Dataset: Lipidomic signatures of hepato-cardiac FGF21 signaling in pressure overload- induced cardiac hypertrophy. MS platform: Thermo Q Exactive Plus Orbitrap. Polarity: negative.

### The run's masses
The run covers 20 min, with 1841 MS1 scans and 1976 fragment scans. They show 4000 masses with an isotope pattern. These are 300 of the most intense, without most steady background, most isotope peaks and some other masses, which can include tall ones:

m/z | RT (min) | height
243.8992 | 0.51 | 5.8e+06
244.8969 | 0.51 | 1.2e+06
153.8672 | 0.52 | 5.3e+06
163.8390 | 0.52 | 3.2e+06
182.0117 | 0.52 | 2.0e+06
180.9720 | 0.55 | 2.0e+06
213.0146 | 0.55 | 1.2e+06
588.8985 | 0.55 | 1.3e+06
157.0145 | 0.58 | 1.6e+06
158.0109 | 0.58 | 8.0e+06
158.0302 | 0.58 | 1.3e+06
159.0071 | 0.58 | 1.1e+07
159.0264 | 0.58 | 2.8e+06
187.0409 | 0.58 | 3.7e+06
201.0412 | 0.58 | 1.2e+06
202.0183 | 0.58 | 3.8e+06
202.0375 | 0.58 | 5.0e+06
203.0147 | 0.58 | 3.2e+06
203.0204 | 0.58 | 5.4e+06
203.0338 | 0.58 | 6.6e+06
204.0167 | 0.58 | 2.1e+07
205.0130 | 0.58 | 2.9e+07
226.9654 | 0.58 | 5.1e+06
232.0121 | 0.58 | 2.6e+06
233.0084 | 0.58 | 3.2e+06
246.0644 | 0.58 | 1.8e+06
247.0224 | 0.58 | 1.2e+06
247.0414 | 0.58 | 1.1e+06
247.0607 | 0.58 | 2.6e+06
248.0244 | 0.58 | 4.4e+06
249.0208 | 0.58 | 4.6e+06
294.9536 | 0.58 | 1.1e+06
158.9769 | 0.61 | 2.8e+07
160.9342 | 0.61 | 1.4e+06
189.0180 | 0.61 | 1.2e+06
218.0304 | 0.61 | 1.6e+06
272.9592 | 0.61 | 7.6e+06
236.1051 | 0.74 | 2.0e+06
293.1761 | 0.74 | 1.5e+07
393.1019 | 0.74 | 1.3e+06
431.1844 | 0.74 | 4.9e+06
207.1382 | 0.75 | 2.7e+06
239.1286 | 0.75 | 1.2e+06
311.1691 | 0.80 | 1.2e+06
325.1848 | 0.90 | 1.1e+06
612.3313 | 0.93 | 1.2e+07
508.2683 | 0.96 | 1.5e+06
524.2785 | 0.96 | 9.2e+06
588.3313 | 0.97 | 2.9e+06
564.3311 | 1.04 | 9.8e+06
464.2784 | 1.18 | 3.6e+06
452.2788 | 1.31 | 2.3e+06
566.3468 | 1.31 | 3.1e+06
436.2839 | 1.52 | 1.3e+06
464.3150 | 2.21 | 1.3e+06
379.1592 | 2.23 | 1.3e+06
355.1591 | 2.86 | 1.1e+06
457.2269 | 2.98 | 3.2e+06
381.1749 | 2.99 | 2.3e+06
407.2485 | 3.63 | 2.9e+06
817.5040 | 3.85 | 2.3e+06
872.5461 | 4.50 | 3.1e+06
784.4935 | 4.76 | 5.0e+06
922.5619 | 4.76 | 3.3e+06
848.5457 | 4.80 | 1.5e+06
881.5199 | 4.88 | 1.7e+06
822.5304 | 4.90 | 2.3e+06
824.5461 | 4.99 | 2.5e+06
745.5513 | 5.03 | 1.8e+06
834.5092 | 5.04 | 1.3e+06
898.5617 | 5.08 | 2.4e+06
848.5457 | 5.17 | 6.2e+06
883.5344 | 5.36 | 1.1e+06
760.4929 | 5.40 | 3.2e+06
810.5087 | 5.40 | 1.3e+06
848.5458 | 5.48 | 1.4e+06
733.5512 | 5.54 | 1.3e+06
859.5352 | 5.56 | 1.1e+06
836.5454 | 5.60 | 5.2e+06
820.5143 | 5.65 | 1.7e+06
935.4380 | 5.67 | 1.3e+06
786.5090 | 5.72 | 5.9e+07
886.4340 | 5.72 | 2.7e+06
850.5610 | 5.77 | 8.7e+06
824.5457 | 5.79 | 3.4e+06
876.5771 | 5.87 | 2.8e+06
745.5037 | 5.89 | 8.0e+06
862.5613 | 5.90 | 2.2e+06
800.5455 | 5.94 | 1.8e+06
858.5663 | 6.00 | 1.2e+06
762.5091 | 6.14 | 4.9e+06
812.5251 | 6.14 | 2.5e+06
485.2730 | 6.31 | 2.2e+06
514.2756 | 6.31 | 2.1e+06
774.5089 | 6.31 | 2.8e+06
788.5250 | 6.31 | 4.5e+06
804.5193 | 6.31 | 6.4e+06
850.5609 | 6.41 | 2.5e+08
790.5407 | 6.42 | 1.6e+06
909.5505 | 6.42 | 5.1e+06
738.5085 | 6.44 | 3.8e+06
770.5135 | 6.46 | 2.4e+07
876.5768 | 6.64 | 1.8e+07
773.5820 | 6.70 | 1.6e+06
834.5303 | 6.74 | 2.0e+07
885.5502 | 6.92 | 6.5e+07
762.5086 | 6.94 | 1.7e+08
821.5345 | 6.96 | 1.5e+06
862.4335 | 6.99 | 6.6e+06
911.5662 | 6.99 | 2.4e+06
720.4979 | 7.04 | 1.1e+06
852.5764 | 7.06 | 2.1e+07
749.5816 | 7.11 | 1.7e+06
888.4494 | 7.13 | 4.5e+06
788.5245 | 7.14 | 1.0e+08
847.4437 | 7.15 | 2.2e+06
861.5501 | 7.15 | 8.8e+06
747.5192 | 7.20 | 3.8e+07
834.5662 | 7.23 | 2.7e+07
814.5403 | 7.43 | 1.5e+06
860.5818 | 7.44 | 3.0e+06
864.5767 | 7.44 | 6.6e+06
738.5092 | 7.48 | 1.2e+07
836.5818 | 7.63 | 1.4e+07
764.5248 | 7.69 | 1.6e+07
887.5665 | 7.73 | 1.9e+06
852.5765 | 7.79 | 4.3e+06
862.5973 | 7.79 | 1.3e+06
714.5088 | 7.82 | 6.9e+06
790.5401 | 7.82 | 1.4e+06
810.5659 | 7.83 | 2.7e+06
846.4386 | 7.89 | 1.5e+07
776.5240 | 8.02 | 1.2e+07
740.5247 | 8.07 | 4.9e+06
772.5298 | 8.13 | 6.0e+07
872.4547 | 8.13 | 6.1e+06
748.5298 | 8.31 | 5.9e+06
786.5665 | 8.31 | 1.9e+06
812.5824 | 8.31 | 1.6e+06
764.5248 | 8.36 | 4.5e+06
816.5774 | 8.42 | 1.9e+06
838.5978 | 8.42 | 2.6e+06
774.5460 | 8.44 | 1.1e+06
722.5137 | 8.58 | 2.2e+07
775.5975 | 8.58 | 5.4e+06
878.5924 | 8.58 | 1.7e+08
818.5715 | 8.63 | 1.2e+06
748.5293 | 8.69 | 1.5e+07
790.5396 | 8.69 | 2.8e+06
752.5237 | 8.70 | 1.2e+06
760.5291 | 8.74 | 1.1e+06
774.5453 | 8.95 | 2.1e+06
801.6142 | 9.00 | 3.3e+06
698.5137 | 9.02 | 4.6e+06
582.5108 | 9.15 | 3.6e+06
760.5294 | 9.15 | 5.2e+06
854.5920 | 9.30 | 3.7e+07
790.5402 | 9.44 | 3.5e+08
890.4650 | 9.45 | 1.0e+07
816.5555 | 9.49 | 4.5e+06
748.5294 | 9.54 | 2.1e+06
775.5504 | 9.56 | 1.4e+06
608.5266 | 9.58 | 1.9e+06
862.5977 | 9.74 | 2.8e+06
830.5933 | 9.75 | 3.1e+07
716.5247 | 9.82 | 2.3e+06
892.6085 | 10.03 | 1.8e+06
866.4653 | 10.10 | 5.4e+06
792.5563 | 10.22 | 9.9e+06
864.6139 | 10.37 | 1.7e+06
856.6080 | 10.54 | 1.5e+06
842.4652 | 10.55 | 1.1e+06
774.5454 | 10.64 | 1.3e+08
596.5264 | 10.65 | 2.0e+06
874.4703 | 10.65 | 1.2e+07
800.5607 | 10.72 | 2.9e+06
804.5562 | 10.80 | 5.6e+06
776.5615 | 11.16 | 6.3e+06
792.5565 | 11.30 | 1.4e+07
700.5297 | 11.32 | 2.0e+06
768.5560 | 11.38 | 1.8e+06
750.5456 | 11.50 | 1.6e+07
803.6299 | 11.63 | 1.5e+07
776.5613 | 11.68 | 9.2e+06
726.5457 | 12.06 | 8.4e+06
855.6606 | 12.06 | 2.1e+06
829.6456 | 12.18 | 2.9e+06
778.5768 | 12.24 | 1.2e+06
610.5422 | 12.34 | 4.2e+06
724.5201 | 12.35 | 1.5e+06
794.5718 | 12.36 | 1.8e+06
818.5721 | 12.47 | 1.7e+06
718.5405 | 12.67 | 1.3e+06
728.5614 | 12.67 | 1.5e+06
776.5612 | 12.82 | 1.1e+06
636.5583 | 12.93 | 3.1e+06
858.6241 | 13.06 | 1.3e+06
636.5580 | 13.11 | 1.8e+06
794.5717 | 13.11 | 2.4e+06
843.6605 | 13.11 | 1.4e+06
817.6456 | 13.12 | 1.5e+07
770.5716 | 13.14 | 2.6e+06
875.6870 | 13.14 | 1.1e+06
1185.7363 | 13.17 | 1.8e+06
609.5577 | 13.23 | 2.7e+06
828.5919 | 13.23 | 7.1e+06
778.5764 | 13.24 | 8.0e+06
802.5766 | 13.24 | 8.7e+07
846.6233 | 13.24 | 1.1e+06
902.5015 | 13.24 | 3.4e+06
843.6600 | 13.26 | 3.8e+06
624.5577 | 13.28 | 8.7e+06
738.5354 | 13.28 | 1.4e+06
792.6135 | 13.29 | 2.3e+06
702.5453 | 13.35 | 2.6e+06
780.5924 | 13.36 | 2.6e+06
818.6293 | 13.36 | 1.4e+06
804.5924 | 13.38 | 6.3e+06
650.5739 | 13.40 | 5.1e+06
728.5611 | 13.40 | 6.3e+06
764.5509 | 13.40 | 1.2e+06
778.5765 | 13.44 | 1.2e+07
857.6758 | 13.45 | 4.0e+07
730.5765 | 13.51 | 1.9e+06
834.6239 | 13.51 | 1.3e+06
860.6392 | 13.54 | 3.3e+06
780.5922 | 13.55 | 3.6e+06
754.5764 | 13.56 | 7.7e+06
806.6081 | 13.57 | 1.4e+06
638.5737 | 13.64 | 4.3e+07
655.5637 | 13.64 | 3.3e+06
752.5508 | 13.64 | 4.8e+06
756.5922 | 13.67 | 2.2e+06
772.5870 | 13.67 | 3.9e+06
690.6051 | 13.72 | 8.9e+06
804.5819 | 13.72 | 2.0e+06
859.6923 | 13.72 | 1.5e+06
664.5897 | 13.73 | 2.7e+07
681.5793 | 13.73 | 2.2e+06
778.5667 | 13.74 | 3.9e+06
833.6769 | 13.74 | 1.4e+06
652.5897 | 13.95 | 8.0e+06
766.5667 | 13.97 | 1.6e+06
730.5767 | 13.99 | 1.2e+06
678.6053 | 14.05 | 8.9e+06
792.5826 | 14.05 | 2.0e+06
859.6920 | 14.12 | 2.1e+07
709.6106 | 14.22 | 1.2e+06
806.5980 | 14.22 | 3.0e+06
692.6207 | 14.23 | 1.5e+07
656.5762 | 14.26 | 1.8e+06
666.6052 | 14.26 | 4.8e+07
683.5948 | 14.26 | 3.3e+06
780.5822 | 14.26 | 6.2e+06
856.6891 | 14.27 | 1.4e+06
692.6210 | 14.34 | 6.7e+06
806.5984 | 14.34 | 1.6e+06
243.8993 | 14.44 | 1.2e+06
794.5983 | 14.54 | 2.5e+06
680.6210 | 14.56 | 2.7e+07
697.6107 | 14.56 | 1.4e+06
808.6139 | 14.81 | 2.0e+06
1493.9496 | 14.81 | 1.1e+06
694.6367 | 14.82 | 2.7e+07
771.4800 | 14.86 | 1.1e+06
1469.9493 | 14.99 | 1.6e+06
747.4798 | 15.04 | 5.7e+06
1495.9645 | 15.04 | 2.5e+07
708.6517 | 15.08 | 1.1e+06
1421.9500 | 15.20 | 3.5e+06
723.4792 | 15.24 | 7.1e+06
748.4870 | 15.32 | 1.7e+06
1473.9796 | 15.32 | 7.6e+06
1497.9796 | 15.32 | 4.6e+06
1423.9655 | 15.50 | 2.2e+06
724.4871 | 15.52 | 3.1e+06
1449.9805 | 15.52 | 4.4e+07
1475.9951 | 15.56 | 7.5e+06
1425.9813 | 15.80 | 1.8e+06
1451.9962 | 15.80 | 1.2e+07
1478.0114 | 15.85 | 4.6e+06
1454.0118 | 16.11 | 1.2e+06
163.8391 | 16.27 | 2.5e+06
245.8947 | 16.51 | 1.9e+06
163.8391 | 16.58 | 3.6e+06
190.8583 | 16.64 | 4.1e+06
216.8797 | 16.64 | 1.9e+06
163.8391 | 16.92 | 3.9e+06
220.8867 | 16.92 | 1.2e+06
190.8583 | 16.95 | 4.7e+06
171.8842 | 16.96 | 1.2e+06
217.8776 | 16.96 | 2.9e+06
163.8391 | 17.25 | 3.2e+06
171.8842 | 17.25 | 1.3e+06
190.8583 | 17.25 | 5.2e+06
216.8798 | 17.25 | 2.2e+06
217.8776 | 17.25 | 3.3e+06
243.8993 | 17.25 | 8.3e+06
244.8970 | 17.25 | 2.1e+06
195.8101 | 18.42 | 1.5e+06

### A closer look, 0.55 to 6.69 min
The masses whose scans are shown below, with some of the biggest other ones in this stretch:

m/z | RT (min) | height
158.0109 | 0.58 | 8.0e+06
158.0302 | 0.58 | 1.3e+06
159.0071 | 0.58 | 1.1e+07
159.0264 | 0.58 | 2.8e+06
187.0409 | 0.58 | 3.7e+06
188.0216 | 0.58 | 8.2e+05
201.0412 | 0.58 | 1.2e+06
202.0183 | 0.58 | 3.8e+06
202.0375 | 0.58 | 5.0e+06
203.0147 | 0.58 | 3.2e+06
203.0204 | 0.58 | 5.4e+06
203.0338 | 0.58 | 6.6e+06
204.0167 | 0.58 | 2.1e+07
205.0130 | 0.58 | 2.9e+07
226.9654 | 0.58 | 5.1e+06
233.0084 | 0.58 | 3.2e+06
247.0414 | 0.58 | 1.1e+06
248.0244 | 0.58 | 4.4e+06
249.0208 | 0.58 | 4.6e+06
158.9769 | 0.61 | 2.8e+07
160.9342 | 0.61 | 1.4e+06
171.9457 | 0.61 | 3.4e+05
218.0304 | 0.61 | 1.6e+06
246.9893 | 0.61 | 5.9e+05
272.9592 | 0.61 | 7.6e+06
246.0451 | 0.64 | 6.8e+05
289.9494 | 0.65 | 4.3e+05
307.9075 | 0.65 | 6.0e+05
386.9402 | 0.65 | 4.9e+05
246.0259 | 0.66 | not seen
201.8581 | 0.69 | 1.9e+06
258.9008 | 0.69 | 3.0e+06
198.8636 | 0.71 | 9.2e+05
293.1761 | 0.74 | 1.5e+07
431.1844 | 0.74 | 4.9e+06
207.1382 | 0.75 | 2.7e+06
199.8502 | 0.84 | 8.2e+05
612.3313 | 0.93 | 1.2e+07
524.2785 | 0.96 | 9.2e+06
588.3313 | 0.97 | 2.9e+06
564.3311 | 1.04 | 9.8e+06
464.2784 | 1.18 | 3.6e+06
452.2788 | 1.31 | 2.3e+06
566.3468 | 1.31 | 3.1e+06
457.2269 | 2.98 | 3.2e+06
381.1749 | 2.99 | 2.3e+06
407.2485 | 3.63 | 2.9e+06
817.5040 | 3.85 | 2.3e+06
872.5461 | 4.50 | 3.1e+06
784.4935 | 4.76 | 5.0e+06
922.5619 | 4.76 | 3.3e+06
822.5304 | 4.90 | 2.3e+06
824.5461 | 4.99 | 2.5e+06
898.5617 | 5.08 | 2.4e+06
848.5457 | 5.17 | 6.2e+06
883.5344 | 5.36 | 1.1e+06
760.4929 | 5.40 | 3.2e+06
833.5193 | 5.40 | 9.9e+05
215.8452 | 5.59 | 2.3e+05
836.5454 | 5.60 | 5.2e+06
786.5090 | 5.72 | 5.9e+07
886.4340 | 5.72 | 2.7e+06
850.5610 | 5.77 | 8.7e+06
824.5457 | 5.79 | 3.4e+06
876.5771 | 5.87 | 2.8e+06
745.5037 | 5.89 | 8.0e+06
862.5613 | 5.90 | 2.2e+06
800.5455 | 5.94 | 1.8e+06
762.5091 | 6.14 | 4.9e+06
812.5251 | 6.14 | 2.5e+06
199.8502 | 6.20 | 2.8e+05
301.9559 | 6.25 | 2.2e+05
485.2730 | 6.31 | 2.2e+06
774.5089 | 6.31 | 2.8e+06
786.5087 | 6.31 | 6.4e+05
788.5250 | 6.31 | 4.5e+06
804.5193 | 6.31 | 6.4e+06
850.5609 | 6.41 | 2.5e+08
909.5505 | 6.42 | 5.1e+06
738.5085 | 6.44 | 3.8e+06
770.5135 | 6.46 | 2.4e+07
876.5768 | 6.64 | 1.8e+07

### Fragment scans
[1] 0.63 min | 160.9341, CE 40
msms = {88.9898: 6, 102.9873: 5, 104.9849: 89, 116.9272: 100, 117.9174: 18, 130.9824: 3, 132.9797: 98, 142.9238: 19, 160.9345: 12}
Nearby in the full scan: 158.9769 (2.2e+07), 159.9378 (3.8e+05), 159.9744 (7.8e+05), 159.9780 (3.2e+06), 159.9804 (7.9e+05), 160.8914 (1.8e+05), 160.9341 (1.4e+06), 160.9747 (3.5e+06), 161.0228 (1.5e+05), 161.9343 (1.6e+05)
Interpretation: Reads as inorganic or metal-containing ion. The spectrum may be mixed.

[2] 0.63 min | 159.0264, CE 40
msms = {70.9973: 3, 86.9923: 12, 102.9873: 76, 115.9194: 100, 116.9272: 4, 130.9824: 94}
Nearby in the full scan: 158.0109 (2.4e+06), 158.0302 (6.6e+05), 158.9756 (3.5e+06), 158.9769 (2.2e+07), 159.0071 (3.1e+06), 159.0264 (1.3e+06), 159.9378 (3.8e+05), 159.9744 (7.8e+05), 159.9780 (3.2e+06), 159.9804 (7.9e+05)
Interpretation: Reads as inorganic or metal-containing ion. The spectrum may be mixed.

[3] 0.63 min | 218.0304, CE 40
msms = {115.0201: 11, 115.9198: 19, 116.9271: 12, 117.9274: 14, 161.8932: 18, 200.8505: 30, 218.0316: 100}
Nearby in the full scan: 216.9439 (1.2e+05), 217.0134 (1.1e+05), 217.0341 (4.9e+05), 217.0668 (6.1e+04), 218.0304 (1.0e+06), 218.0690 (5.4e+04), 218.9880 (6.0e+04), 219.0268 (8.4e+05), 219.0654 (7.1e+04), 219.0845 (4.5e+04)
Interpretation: Reads as inorganic or metal-containing ion.

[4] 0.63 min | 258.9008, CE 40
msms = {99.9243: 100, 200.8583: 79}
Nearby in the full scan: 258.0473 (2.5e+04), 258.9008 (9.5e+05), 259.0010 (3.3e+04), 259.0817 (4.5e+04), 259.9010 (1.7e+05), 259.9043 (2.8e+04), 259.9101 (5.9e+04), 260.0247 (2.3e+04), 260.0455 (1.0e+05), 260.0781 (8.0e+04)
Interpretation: Reads as inorganic or metal-containing ion.

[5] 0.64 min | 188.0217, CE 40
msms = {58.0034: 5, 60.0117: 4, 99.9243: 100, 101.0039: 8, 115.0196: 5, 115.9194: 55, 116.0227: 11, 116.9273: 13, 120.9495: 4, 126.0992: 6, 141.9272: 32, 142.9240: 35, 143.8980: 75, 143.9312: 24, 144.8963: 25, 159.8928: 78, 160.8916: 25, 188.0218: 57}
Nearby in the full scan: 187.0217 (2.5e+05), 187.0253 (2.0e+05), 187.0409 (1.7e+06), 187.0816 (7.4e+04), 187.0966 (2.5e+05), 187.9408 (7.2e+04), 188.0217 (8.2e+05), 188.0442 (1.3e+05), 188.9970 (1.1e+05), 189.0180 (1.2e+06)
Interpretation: Reads as inorganic or metal-containing ion.

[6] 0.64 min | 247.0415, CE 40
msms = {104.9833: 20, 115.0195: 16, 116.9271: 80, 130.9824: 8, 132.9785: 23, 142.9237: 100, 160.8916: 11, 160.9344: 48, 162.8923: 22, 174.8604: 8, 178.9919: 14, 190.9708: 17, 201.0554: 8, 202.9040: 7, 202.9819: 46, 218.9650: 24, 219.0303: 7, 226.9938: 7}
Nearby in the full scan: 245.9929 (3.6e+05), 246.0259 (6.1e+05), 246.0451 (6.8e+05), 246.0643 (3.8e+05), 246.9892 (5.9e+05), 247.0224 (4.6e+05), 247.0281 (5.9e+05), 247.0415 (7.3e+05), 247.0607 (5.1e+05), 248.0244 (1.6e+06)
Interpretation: Reads as inorganic or metal-containing ion. The spectrum may be mixed.

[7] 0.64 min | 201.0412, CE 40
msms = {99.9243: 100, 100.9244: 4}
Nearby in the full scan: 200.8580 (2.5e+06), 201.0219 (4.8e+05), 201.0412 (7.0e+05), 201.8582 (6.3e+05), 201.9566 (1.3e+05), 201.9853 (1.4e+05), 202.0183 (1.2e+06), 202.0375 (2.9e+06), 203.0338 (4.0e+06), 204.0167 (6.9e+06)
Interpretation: Reads as inorganic or metal-containing ion. The spectrum may be mixed.

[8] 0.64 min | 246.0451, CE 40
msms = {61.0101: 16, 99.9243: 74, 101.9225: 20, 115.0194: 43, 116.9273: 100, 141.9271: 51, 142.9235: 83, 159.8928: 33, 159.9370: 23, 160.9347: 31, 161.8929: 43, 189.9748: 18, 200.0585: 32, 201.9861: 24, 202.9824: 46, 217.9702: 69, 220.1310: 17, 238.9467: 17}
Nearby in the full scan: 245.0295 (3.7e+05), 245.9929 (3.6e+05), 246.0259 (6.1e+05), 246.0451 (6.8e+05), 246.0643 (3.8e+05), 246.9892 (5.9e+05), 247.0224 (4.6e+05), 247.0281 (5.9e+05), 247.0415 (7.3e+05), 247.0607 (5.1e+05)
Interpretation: Reads as inorganic or metal-containing ion. The spectrum may be mixed.

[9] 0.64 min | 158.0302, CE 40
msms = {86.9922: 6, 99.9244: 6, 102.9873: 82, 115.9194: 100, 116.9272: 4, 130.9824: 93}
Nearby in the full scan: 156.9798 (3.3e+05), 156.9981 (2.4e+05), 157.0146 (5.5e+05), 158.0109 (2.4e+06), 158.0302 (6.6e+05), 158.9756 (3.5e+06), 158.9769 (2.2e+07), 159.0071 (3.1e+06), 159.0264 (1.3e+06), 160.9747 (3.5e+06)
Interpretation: Reads as inorganic or metal-containing ion. The spectrum may be mixed.

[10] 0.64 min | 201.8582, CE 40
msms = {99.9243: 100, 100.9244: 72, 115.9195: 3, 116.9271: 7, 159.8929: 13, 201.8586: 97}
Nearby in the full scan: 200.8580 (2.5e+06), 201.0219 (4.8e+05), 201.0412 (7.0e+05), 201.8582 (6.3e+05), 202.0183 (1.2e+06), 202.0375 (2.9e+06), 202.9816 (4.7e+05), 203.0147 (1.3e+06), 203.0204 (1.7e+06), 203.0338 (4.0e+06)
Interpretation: Reads as inorganic or metal-containing ion. The spectrum may be mixed.

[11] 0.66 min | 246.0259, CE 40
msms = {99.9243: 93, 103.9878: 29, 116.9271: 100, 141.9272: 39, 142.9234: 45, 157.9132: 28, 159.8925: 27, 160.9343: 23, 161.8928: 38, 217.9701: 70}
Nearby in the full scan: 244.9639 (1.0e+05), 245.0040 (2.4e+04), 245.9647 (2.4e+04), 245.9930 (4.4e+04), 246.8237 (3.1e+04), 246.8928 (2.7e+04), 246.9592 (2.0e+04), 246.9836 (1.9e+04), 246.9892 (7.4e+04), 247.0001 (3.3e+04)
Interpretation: Reads as inorganic or metal-containing ion.

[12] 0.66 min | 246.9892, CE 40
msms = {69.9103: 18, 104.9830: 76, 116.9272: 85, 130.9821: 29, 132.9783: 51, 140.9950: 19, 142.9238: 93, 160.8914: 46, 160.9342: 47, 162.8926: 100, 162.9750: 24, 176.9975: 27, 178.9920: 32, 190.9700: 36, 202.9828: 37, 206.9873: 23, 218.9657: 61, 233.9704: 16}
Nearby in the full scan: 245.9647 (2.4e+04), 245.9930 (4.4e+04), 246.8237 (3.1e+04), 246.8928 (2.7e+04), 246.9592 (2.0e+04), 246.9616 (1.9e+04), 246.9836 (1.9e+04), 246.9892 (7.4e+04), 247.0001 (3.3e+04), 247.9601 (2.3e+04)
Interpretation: Reads as inorganic or metal-containing ion. The spectrum may be mixed.

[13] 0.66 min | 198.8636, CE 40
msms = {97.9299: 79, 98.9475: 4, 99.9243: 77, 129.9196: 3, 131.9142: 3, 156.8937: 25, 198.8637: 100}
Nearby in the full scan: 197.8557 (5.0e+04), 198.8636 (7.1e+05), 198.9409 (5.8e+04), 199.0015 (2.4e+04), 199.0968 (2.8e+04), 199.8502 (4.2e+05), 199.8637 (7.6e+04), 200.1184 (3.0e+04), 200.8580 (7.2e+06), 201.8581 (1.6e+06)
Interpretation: Reads as inorganic or metal-containing ion.

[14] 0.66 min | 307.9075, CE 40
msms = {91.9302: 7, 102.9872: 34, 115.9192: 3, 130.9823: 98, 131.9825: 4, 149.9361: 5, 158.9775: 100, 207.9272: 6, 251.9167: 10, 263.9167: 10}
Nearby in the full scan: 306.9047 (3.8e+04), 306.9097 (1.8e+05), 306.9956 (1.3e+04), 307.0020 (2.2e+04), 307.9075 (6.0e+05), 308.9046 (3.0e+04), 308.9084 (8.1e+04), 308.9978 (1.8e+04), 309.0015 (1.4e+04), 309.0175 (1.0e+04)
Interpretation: Reads as inorganic or metal-containing ion.

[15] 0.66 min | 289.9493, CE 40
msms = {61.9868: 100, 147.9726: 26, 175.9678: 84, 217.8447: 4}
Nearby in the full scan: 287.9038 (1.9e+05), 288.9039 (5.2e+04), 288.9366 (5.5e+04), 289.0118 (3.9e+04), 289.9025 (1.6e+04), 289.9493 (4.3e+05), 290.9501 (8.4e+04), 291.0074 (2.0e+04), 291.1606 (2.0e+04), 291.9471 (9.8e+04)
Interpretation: Reads as inorganic or metal-containing ion.

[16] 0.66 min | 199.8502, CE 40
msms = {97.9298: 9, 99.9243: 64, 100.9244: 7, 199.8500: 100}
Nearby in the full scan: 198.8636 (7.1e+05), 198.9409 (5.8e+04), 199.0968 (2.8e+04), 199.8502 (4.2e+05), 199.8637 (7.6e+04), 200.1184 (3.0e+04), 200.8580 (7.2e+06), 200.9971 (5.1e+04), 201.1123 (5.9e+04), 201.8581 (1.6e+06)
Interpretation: Reads as inorganic or metal-containing ion.

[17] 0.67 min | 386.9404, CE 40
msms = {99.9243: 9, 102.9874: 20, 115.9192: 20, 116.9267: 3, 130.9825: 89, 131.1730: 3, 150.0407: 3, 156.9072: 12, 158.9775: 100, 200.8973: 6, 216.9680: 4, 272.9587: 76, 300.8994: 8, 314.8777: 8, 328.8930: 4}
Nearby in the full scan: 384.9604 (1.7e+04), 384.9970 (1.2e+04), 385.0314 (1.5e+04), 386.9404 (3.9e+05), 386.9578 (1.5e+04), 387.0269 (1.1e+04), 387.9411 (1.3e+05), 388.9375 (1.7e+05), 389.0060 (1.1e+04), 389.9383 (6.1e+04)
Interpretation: Reads as inorganic or metal-containing ion.

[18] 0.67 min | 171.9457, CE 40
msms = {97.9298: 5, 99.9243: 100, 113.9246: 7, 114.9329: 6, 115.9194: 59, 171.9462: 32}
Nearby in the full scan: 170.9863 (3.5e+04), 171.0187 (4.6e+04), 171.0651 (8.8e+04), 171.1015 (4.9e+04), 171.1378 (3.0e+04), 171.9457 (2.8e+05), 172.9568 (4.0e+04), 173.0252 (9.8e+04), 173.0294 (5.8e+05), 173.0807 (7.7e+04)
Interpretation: Reads as inorganic or metal-containing ion.

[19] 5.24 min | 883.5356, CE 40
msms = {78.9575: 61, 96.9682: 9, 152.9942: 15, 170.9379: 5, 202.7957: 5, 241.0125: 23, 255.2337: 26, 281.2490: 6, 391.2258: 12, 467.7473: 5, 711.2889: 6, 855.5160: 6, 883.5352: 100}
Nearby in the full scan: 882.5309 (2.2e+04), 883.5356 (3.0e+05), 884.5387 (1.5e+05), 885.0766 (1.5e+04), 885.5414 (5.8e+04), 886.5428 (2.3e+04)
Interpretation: Tentative composition C47H80O13P-.

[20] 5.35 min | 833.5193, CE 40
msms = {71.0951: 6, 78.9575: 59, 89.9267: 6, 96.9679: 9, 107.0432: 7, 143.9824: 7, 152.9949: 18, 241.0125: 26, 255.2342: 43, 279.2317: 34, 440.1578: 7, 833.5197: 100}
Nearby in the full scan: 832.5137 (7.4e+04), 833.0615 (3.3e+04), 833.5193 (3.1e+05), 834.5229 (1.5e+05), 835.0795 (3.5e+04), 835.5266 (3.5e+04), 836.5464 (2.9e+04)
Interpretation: Composition C43H78O13P-; not identified further. A better scan would help confirm this.

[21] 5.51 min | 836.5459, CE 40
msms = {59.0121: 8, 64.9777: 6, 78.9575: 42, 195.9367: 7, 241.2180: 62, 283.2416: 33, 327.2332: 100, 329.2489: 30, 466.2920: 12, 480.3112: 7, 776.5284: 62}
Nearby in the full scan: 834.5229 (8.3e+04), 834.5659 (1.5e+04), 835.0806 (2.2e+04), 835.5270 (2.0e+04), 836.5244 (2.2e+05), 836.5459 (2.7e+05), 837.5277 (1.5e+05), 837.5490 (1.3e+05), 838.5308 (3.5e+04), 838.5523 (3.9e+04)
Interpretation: Tentative composition C46H79NO10P-.

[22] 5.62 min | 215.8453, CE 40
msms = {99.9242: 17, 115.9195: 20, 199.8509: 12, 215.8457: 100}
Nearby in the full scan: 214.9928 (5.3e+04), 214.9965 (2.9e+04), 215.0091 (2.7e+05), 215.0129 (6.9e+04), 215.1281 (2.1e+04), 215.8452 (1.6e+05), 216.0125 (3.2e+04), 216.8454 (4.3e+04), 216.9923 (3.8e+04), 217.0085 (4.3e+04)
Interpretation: Reads as inorganic or metal-containing ion.

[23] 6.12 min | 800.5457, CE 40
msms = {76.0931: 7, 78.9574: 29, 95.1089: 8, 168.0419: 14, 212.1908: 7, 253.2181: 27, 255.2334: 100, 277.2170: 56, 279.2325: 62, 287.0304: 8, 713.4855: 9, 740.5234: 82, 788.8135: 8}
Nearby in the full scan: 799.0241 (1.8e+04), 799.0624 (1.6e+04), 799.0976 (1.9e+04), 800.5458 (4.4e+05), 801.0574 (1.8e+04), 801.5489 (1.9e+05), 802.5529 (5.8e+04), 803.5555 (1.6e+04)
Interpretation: Level 3: PC 34:3 | C42H78NO8P | [M+HCOO]-.
Peak formulas, by exact mass: 168.0419 C4H11NO4P-; 255.2334 C16H31O2-; 277.2170 C18H29O2-; 279.2325 C18H31O2-; 740.5234 C41H75NO8P- (loss of C2H4O2)

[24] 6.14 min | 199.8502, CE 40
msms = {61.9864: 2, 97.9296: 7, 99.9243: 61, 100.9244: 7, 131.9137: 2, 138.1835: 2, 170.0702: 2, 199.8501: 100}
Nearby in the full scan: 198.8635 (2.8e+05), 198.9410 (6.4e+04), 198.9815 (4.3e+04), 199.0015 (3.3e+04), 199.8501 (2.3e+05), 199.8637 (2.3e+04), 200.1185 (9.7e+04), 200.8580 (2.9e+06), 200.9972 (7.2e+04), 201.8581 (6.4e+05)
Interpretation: Reads as inorganic or metal-containing ion.

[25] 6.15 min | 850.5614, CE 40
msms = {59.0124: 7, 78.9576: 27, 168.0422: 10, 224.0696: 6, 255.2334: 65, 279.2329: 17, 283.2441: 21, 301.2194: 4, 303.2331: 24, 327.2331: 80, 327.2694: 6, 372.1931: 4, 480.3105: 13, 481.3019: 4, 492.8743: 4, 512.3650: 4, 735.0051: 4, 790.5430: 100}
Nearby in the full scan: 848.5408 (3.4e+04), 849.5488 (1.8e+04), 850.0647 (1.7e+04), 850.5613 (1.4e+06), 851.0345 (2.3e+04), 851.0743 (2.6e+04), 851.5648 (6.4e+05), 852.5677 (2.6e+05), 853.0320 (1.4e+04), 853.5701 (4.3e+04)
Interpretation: [M+HCOO]- of PC 16:0_22:6, C46H80NO8P (rule-based lipid annotation). Double-bond positions are not determined.
Peak formulas, by exact mass: 168.0422 C4H11NO4P-; 224.0696 C7H15NO5P-; 255.2334 C16H31O2-; 279.2329 C18H31O2-; 303.2331 C20H31O2-; 327.2331 C22H31O2-; 327.2694 C23H35O-

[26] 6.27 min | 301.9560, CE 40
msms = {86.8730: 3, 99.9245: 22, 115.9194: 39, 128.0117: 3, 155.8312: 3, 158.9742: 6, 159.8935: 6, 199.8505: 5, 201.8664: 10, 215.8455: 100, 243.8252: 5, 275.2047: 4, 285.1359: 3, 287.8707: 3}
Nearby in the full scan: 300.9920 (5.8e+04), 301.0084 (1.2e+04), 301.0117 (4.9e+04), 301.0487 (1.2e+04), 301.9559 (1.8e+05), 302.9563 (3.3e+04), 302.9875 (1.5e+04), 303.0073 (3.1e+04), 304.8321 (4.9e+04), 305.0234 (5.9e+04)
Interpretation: Reads as inorganic or metal-containing ion.

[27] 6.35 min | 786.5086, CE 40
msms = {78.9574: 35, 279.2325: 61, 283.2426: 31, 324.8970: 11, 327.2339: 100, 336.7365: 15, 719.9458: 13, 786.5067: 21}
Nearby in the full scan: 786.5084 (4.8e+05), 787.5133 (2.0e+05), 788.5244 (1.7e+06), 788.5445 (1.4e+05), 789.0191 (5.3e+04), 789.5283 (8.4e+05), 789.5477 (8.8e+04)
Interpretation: Likely formula C45H74NO8P ([M-H]-, ion C45H73NO8P-). Likely class: Glycerophospholipids.
Peak formulas, by exact mass: 279.2325 C18H31O2-; 283.2426 C21H31-; 786.5067 precursor

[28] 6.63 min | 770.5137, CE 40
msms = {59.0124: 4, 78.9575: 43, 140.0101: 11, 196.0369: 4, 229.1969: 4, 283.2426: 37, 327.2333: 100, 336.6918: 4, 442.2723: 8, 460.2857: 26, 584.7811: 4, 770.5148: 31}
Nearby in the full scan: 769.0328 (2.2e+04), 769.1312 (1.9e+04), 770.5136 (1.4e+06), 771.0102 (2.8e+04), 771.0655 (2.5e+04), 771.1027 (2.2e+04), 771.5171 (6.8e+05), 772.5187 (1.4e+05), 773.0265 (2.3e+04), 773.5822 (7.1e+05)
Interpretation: Likely formula C45H74NO7P ([M-H]-, ion C45H73NO7P-). Likely class: Glycerophospholipids.
Peak formulas, by exact mass: 196.0369 C5H11NO5P-; 283.2426 C21H31-; 327.2333 C22H31O2-; 442.2723 C23H41NO5P-; 460.2857 C30H38NO3-; 770.5148 precursor

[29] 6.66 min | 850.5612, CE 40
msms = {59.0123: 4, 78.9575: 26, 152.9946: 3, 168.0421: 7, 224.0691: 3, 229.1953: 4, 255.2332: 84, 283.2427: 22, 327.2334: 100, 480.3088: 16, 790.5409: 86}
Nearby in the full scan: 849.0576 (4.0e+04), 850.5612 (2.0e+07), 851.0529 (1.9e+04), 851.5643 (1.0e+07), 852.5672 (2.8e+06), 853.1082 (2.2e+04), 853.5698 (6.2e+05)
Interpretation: Lipid: PC 16:0_22:6 (C46H80NO8P, [M+HCOO]-).
Peak formulas, by exact mass: 168.0421 C4H11NO4P-; 229.1953 C17H25-; 255.2332 C16H31O2-; 283.2427 C21H31-; 327.2334 C22H31O2-; 480.3088 C23H47NO7P-

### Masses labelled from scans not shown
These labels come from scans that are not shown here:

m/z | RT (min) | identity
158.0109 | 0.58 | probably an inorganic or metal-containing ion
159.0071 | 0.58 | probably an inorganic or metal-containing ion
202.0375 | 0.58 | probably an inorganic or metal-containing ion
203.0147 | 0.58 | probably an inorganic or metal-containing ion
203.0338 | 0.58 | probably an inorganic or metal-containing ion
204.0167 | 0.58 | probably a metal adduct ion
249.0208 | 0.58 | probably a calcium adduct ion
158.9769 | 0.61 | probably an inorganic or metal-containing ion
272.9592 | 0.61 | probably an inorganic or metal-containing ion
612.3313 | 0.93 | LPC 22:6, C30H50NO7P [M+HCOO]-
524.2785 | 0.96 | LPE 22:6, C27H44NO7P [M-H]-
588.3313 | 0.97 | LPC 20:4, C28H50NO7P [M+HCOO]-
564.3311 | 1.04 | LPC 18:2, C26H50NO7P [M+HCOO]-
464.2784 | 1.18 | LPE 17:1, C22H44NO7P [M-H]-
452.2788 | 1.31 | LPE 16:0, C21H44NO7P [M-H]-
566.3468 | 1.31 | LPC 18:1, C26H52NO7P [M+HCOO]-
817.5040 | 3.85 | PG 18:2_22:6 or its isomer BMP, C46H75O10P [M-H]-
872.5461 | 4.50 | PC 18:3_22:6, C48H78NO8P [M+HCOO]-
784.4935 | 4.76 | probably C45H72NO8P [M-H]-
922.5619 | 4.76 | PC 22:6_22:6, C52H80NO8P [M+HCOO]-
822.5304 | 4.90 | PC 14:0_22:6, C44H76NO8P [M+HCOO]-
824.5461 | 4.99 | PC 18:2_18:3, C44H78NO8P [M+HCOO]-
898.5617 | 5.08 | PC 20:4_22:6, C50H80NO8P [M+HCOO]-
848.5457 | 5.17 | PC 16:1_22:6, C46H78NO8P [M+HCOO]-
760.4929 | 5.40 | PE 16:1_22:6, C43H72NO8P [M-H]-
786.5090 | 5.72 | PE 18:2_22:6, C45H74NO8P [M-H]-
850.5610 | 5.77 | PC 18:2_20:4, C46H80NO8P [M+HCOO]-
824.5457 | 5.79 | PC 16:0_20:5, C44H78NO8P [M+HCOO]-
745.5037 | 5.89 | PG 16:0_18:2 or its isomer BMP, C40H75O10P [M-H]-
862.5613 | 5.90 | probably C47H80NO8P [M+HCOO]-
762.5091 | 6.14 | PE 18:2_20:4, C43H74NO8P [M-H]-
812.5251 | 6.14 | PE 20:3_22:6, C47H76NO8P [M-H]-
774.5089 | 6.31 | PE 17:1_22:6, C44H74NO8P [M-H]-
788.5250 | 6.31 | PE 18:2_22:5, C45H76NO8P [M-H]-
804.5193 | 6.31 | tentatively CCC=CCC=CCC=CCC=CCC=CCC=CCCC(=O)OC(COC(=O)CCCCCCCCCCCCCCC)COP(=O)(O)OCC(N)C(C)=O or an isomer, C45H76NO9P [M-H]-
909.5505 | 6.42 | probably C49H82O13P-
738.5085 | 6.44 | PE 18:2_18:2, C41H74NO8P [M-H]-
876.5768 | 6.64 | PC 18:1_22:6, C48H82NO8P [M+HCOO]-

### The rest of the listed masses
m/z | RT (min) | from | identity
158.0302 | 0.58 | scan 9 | probably an inorganic or metal-containing ion
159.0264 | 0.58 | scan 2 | probably an inorganic or metal-containing ion
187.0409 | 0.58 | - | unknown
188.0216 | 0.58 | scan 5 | probably an inorganic or metal-containing ion
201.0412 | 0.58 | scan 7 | probably an inorganic or metal-containing ion
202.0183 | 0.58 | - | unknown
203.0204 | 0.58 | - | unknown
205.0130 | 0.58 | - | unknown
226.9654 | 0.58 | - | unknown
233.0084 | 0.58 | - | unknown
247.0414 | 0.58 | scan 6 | probably an inorganic or metal-containing ion
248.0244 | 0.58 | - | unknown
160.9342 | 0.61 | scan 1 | probably an inorganic or metal-containing ion
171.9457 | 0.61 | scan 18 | probably an inorganic or metal-containing ion
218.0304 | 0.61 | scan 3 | probably an inorganic or metal-containing ion
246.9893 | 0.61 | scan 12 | probably an inorganic or metal-containing ion
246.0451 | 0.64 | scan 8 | probably an inorganic or metal-containing ion
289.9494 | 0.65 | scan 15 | probably an inorganic or metal-containing ion
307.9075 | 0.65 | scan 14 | probably an inorganic or metal-containing ion
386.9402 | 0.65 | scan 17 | probably an inorganic or metal-containing ion
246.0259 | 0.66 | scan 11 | probably an inorganic or metal-containing ion (not in the survey scan, so doubtful)
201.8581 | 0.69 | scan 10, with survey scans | probably an isotope peak of 200.8580
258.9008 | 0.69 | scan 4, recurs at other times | probably an inorganic or metal-containing ion (perhaps background, or a peak's tail)
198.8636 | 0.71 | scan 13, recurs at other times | probably an inorganic or metal-containing ion (perhaps background, or a peak's tail)
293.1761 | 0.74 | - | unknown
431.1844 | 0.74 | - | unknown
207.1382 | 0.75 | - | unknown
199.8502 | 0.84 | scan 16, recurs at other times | probably an inorganic or metal-containing ion (perhaps background, or a peak's tail)
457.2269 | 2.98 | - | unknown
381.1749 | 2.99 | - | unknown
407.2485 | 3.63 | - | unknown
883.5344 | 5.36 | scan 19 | tentatively C47H80O13P-
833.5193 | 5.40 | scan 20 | probably C43H78O13P-
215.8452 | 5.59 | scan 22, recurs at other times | probably an inorganic or metal-containing ion (perhaps background, or a peak's tail)
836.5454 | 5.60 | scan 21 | tentatively C46H79NO10P-
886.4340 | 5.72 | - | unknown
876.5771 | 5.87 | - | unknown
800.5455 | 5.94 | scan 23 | PC 34:3, C42H78NO8P [M+HCOO]-
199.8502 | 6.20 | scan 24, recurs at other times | probably an inorganic or metal-containing ion (perhaps background, or a peak's tail)
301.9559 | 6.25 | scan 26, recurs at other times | probably an inorganic or metal-containing ion (perhaps background, or a peak's tail)
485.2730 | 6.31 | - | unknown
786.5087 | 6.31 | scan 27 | probably C45H74NO8P [M-H]-
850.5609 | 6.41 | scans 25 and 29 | PC 16:0_22:6, C46H80NO8P [M+HCOO]-
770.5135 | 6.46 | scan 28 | probably C45H74NO7P [M-H]-